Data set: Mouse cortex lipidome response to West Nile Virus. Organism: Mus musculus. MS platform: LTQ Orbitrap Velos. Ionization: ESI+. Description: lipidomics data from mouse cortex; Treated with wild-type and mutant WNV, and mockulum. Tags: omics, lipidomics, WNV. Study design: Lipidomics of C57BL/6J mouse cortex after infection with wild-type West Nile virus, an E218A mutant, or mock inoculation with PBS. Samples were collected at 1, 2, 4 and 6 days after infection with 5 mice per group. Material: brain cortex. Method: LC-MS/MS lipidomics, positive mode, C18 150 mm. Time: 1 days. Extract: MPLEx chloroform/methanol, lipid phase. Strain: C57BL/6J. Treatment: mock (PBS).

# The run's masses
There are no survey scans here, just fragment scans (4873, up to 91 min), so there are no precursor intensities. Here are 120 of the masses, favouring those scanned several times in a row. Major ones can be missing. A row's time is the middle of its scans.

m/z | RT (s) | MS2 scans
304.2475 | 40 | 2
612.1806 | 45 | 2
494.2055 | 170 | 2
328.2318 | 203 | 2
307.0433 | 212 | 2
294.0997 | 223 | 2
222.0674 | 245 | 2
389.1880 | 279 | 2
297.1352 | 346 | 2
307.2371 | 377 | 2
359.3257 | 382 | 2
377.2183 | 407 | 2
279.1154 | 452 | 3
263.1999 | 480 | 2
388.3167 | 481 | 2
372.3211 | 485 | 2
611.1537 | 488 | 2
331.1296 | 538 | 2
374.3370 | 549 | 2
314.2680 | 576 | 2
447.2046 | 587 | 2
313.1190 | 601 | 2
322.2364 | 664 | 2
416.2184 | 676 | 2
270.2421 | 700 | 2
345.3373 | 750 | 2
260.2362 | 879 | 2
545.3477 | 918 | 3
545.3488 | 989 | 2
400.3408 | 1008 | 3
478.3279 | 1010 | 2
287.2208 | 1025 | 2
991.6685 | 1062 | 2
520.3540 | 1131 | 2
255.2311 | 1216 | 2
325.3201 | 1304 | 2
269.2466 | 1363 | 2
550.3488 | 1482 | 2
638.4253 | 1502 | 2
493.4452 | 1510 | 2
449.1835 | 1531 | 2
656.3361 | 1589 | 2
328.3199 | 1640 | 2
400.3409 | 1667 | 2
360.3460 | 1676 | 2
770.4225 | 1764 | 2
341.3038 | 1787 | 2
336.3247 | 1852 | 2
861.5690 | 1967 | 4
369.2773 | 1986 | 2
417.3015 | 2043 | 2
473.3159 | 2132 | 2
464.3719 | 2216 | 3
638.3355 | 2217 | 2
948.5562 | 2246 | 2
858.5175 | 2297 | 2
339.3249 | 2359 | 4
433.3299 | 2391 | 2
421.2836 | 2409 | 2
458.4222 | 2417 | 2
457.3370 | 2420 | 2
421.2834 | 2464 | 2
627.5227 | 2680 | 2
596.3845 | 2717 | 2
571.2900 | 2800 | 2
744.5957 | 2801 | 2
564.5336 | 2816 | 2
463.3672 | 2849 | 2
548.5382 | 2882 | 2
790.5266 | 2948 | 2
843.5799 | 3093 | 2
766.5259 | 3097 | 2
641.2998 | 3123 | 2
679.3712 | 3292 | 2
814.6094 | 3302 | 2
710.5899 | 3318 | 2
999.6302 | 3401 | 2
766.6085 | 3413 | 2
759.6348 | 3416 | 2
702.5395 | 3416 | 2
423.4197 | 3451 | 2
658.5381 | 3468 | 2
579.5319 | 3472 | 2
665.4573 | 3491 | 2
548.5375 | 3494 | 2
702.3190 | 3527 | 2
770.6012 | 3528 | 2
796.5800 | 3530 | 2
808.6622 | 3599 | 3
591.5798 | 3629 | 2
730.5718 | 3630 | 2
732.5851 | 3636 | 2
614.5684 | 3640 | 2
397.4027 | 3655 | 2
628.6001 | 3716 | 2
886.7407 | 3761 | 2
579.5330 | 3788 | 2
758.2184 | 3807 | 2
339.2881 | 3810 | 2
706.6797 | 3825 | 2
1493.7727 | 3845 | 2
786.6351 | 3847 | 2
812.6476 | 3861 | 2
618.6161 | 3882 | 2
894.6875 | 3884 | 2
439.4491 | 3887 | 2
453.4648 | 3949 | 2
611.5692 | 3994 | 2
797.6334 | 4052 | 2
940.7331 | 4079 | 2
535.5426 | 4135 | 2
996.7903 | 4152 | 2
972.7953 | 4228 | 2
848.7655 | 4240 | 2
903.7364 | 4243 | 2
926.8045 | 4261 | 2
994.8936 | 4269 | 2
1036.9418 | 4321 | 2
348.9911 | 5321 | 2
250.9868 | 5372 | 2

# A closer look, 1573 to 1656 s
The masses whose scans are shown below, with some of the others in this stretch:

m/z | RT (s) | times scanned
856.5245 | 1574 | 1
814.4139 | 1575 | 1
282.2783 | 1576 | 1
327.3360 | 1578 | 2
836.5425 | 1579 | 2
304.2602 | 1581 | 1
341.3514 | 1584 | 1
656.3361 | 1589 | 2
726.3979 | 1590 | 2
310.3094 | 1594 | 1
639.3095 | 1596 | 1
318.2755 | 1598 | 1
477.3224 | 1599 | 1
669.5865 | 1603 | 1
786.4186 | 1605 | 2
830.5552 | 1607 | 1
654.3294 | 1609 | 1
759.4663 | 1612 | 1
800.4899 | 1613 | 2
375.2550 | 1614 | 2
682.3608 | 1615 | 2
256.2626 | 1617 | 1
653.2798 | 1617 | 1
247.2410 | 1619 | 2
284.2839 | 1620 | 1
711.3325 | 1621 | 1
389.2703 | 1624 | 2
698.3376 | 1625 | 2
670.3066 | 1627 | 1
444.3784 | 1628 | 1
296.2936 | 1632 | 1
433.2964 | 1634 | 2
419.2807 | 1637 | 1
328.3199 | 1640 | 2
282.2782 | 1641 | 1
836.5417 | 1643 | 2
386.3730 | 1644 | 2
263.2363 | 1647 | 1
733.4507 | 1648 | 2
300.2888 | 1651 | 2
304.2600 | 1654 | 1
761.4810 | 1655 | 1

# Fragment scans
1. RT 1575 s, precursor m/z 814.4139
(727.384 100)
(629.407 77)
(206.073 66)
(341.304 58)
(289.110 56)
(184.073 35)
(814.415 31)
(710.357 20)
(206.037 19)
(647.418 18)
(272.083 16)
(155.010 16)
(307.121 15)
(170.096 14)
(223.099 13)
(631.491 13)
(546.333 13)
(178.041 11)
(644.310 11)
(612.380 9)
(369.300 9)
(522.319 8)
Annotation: By mass alone: 170.096 C12H12N+. No confident formula. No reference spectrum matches.

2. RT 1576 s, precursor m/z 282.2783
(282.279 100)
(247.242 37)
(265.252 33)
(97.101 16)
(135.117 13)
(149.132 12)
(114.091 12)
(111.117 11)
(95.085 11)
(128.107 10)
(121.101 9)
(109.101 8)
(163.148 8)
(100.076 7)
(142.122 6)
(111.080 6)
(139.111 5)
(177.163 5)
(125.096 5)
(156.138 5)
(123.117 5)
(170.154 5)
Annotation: Tentatively the lipid FA 18:1 amide (C18H35NO, [M+H]+). (p = 0.50).
Peak formulas, by exact mass: 95.085 C7H11+ (loss of C11H25NO); 97.101 C7H13+ (loss of C11H23NO); 100.076 C5H10NO+ (loss of C13H26); 109.101 C8H13+ (loss of C10H23NO); 111.080 C7H11O+ (loss of C11H25N); 111.117 C8H15+ (loss of C10H21NO); 114.091 C6H12NO+ (loss of C12H24); 121.101 C9H13+; 123.117 C9H15+ (loss of C9H21NO); 125.096 C8H13O+ (loss of C10H23N); 128.107 C7H14NO+ (loss of C11H22); 135.117 C10H15+; 139.111 C9H15O+ (loss of C9H21N); 142.122 C8H16NO+ (loss of C10H20); 149.132 C11H17+; 156.138 C9H18NO+ (loss of C9H18); 170.154 C10H20NO+ (loss of C8H16); 247.242 C18H31+ (loss of H2O + NH3); 265.252 C18H33O+ (loss of NH3); 282.279 C18H36NO+ (precursor)

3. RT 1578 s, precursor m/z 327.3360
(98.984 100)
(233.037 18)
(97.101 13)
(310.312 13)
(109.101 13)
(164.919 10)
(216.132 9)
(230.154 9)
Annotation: By mass alone: 109.101 C8H13+, 97.101 C7H13+. No confident formula. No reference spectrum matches.

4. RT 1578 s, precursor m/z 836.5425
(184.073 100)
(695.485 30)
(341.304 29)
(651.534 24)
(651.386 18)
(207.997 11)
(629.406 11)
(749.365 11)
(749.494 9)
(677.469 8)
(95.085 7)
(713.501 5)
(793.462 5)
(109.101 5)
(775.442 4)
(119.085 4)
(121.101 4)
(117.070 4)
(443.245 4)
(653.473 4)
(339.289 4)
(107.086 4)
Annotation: Likely the lipid PS 40:6 (C46H78NO10P, [M+H]+). (p = 0.90).
Peak formulas, by exact mass: 95.085 C7H11+; 109.101 C8H13+; 117.070 C9H9+; 119.085 C9H11+; 121.101 C9H13+; 184.073 C5H15NO4P+; 341.304 C21H41O3+; 651.386 C35H58NO8P+•; 677.469 C43H66O4P+

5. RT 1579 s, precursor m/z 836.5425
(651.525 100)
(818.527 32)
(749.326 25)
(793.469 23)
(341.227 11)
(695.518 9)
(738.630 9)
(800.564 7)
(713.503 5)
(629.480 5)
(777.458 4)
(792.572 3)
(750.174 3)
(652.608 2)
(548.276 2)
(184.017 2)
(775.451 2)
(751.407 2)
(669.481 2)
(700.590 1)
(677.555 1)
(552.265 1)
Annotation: Ion formula C46H79NO10P+; adduct and structure open. (p = 0.96). Likely class: Glycerophospholipids. A better scan would help confirm this.
Peak formulas, by exact mass: 341.227 C26H29+; 629.480 C39H65O6+; 695.518 C44H72O4P+ (loss of C2H7NO6)

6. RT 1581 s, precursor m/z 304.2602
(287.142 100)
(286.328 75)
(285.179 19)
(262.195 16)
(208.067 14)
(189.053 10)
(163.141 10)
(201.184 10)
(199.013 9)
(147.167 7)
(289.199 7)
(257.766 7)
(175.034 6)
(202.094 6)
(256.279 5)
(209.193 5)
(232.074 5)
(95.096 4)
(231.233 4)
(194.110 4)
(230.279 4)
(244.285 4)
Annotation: Ion formula C18H35NNaO+; adduct and structure open. Another ion of the same compound would help confirm this. Some main peaks are unassigned, so the spectrum may be mixed.

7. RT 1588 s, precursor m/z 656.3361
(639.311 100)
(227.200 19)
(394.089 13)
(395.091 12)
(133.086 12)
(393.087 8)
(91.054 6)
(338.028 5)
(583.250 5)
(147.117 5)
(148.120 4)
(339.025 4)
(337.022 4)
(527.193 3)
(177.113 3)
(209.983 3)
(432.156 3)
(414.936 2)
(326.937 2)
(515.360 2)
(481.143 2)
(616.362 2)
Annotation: Losses from the precursor: NH3 to 639.311. By mass alone: 91.054 C7H7+. No confident formula. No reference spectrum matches.

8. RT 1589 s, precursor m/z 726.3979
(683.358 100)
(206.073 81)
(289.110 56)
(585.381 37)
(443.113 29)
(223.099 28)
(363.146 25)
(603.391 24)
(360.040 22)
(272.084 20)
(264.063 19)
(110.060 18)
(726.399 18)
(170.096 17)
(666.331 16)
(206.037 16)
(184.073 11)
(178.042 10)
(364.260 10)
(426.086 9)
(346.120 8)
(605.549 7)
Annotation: Losses from the precursor: C2H8NO4P to 585.381. By mass alone: 170.096 C12H12N+, 110.060 C6H8NO+. No confident formula. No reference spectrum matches.

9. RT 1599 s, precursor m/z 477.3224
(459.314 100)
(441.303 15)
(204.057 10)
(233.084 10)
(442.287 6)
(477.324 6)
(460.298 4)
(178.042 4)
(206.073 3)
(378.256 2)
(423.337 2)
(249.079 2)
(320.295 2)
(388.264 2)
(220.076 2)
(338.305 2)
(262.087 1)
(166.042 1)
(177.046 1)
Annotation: Losses from the precursor: H2O to 459.314, 2 H2O to 441.303. Candidate ion formulas, none certain: C28H46ClN2O2+ 0.63. The first would be C28H45ClN2O2 as [M+H]+. Under C28H46ClN2O2+: assigned product ions: 459.314 C28H44ClN2O+, 442.287 C28H41ClNO+, 441.303 C28H42ClN2+, 233.084 C13H14ClN2+, 204.057 C12H11ClN+. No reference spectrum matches.

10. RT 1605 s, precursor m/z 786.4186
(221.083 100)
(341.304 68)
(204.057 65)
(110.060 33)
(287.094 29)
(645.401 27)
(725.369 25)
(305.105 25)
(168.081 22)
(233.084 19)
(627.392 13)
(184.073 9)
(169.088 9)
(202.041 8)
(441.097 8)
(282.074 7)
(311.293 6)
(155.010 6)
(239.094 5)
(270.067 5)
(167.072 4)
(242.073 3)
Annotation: Losses from the precursor: C2H8NO4P to 645.401. By mass alone: 110.060 C6H8NO+. No confident formula. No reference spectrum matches.

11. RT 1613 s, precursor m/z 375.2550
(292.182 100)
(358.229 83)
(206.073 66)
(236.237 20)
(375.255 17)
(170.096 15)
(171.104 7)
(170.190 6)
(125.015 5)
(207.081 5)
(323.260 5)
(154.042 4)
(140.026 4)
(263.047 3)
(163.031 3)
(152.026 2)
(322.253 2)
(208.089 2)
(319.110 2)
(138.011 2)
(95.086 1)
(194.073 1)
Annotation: Losses from the precursor: NH3 to 358.229. By mass alone: 170.190 C11H24N+, 170.096 C12H12N+. Candidate ion formulas, none certain: C23H36ClN2+ 0.30. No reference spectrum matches.

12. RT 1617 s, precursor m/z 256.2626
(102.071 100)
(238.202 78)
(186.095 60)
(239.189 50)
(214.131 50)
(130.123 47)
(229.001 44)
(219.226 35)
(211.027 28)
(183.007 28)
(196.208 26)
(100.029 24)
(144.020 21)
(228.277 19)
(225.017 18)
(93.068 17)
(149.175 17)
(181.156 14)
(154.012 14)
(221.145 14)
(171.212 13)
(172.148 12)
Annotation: Ion formula probably C16H34NO+.

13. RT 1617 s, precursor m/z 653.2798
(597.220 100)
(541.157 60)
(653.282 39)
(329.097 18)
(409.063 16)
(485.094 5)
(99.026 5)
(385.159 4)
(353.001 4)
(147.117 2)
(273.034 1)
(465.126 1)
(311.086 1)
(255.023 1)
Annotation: Losses from the precursor: C4H8 to 597.220. Candidate ion formulas, none certain: C36H42N2NaO8+ 0.10. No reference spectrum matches.

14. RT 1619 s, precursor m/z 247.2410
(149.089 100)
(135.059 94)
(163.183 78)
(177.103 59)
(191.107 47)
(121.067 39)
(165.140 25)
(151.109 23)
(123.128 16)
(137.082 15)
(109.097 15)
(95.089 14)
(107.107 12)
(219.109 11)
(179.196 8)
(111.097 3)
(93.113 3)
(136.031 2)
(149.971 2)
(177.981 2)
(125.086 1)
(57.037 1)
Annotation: Ion formula C18H31+; adduct and structure open. A better scan would help confirm this. Some main peaks are unassigned, so the spectrum may be mixed.

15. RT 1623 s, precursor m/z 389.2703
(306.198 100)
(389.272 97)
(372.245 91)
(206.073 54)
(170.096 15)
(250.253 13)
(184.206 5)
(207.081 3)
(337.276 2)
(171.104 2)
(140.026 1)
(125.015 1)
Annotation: Losses from the precursor: NH3 to 372.245. By mass alone: 170.096 C12H12N+. Candidate ion formulas, none certain: C24H38ClN2+ 0.46. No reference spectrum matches.

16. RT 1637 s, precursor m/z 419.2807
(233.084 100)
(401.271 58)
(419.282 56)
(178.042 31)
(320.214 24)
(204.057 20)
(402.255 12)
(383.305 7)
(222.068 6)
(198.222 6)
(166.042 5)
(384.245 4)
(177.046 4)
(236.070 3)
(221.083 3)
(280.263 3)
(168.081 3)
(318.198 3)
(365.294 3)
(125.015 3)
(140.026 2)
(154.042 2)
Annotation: Losses from the precursor: NH3 to 402.255, H2O to 401.271. Candidate ion formulas, none certain: C25H40ClN2O+ 0.56. The first would be C25H39ClN2O as [M+H]+. Under C25H40ClN2O+: fragment formulas: 402.255 C25H37ClNO+, 401.271 C25H38ClN2+, 384.245 C25H35ClN+, 383.305 C25H39N2O+, 320.214 C20H31ClN+, 233.084 C13H14ClN2+, 222.068 C12H13ClNO+, 204.057 C12H11ClN+, 198.222 C13H28N+, 178.042 C10H9ClN+, 166.042 C9H9ClN+. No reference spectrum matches.

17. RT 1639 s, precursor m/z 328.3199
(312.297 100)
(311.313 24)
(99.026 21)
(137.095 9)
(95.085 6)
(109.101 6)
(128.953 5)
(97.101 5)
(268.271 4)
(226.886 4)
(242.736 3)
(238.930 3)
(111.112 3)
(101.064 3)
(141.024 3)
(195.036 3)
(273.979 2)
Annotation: Ion formula probably C20H42NO2+. Some main peaks are unassigned, so the spectrum may be mixed.

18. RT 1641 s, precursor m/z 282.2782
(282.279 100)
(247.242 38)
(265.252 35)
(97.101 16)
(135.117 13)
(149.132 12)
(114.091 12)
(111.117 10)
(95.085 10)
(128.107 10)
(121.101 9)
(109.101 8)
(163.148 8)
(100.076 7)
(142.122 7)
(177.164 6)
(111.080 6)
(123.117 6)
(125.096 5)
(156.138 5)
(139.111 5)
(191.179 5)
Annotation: Tentatively the lipid FA 18:1 amide (C18H35NO, [M+H]+). (p = 0.53).
Peak formulas, by exact mass: 95.085 C7H11+ (loss of C11H25NO); 97.101 C7H13+ (loss of C11H23NO); 100.076 C5H10NO+ (loss of C13H26); 109.101 C8H13+ (loss of C10H23NO); 111.080 C7H11O+ (loss of C11H25N); 111.117 C8H15+ (loss of C10H21NO); 114.091 C6H12NO+ (loss of C12H24); 121.101 C9H13+; 123.117 C9H15+ (loss of C9H21NO); 125.096 C8H13O+ (loss of C10H23N); 128.107 C7H14NO+ (loss of C11H22); 135.117 C10H15+; 139.111 C9H15O+ (loss of C9H21N); 142.122 C8H16NO+ (loss of C10H20); 149.132 C11H17+; 156.138 C9H18NO+ (loss of C9H18); 247.242 C18H31+ (loss of H2O + NH3); 265.252 C18H33O+ (loss of NH3); 282.279 C18H36NO+ (precursor)

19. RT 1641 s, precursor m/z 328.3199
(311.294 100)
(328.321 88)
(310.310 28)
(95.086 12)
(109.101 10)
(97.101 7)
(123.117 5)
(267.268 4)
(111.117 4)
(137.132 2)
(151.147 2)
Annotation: [M+H]+ of C20H41NO2; probably NAE 18:0, CCCCCCCCCCCCCCCCCC(=O)NCCO or a near isomer. (p = 0.70).
Peak formulas, by exact mass: 95.086 C7H11+; 97.101 C7H13+; 109.101 C8H13+; 123.117 C9H15+; 267.268 C18H35O+ (loss of C2H7NO); 310.310 C20H40NO+ (loss of H2O); 311.294 C20H39O2+ (loss of NH3); 328.321 C20H42NO2+ (precursor)

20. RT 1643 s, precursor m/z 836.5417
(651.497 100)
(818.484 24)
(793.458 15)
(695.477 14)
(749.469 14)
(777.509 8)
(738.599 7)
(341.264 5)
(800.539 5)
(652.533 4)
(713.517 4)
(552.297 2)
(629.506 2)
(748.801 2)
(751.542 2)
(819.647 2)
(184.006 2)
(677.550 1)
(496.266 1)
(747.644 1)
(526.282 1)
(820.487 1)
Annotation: Ion formula C46H79NO10P+; adduct and structure open. (p = 0.96). Likely class: Glycerophospholipids. A better scan would help confirm this.
Peak formulas, by exact mass: 695.477 C43H68O5P+; 777.509 C44H74O9P+ (loss of C2H5NO)

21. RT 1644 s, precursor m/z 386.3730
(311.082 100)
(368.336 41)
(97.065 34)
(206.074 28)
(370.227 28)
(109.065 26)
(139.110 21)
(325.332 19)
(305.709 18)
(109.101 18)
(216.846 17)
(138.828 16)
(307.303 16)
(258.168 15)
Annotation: By mass alone: 109.101 C8H13+, 109.065 C7H9O+, 97.065 C6H9O+. No confident formula. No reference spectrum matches.

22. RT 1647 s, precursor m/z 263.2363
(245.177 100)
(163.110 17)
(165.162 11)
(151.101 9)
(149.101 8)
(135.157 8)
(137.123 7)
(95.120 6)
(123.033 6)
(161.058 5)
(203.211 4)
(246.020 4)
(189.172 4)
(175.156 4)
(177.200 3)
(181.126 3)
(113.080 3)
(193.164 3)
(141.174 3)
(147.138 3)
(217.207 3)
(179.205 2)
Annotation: Ion formula C18H31O+; adduct and structure open. A better scan would help confirm this. Some main peaks are unassigned, so the spectrum may be mixed.

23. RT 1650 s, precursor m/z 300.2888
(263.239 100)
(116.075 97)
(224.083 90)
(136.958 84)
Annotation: Ion formula C18H38NO2+; adduct and structure open.

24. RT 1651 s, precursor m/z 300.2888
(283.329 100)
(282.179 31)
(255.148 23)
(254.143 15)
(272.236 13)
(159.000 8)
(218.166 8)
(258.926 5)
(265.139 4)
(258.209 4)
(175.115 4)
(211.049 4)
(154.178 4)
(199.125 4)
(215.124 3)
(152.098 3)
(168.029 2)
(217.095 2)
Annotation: Ion formula C18H38NO2+; adduct and structure open. Some main peaks are unassigned, so the spectrum may be mixed.

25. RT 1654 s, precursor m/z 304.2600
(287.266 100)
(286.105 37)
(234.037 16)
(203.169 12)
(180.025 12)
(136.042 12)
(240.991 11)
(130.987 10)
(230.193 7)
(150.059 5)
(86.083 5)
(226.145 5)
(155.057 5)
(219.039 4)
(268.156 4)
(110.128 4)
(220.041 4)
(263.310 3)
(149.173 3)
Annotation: Ion formula C18H35NNaO+; adduct and structure open. Another ion of the same compound would help confirm this.

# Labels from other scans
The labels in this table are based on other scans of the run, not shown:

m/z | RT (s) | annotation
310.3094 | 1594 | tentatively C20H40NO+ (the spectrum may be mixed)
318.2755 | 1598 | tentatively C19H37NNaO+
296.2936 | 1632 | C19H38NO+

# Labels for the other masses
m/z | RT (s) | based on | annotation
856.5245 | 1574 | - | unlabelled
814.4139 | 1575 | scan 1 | unlabelled
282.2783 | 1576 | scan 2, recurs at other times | tentatively FA 18:1 amide, C18H35NO [M+H]+, usually a lab contaminant (perhaps background, or a peak's tail)
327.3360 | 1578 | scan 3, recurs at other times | unlabelled (perhaps background, or a peak's tail)
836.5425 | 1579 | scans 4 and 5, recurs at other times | likely PS 40:6, C46H78NO10P [M+H]+ (perhaps background, or a peak's tail)
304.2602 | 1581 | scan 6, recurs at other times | probably C18H35NNaO+ (the spectrum may be mixed) (perhaps background, or a peak's tail)
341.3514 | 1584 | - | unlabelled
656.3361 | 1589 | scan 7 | unlabelled
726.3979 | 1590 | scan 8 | unlabelled
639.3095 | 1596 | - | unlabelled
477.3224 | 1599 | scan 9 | unlabelled
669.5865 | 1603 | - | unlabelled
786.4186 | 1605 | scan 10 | unlabelled
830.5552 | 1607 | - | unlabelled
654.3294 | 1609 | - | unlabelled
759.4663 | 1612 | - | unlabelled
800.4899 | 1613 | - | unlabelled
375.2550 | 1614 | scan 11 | unlabelled
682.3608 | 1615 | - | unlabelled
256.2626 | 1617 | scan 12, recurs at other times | tentatively C16H34NO+ (perhaps background, or a peak's tail)
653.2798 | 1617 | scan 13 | unlabelled
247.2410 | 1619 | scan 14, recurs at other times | probably C18H31+ (the spectrum may be mixed) (perhaps background, or a peak's tail)
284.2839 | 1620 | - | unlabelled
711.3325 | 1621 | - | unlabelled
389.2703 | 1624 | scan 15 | unlabelled
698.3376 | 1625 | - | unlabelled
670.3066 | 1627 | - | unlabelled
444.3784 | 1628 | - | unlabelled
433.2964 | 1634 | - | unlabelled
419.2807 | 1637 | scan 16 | unlabelled
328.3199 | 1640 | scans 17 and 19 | likely NAE 18:0 or an isomer, C20H41NO2 [M+H]+
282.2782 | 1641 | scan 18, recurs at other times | tentatively FA 18:1 amide, C18H35NO [M+H]+, usually a lab contaminant (perhaps background, or a peak's tail)
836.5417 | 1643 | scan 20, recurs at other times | probably C46H79NO10P+ (perhaps background, or a peak's tail)
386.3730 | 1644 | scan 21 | unlabelled
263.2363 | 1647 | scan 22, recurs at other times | probably C18H31O+ (the spectrum may be mixed) (perhaps background, or a peak's tail)
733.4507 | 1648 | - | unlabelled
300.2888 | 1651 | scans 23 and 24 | probably C18H38NO2+
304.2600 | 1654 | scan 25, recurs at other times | probably C18H35NNaO+ (perhaps background, or a peak's tail)
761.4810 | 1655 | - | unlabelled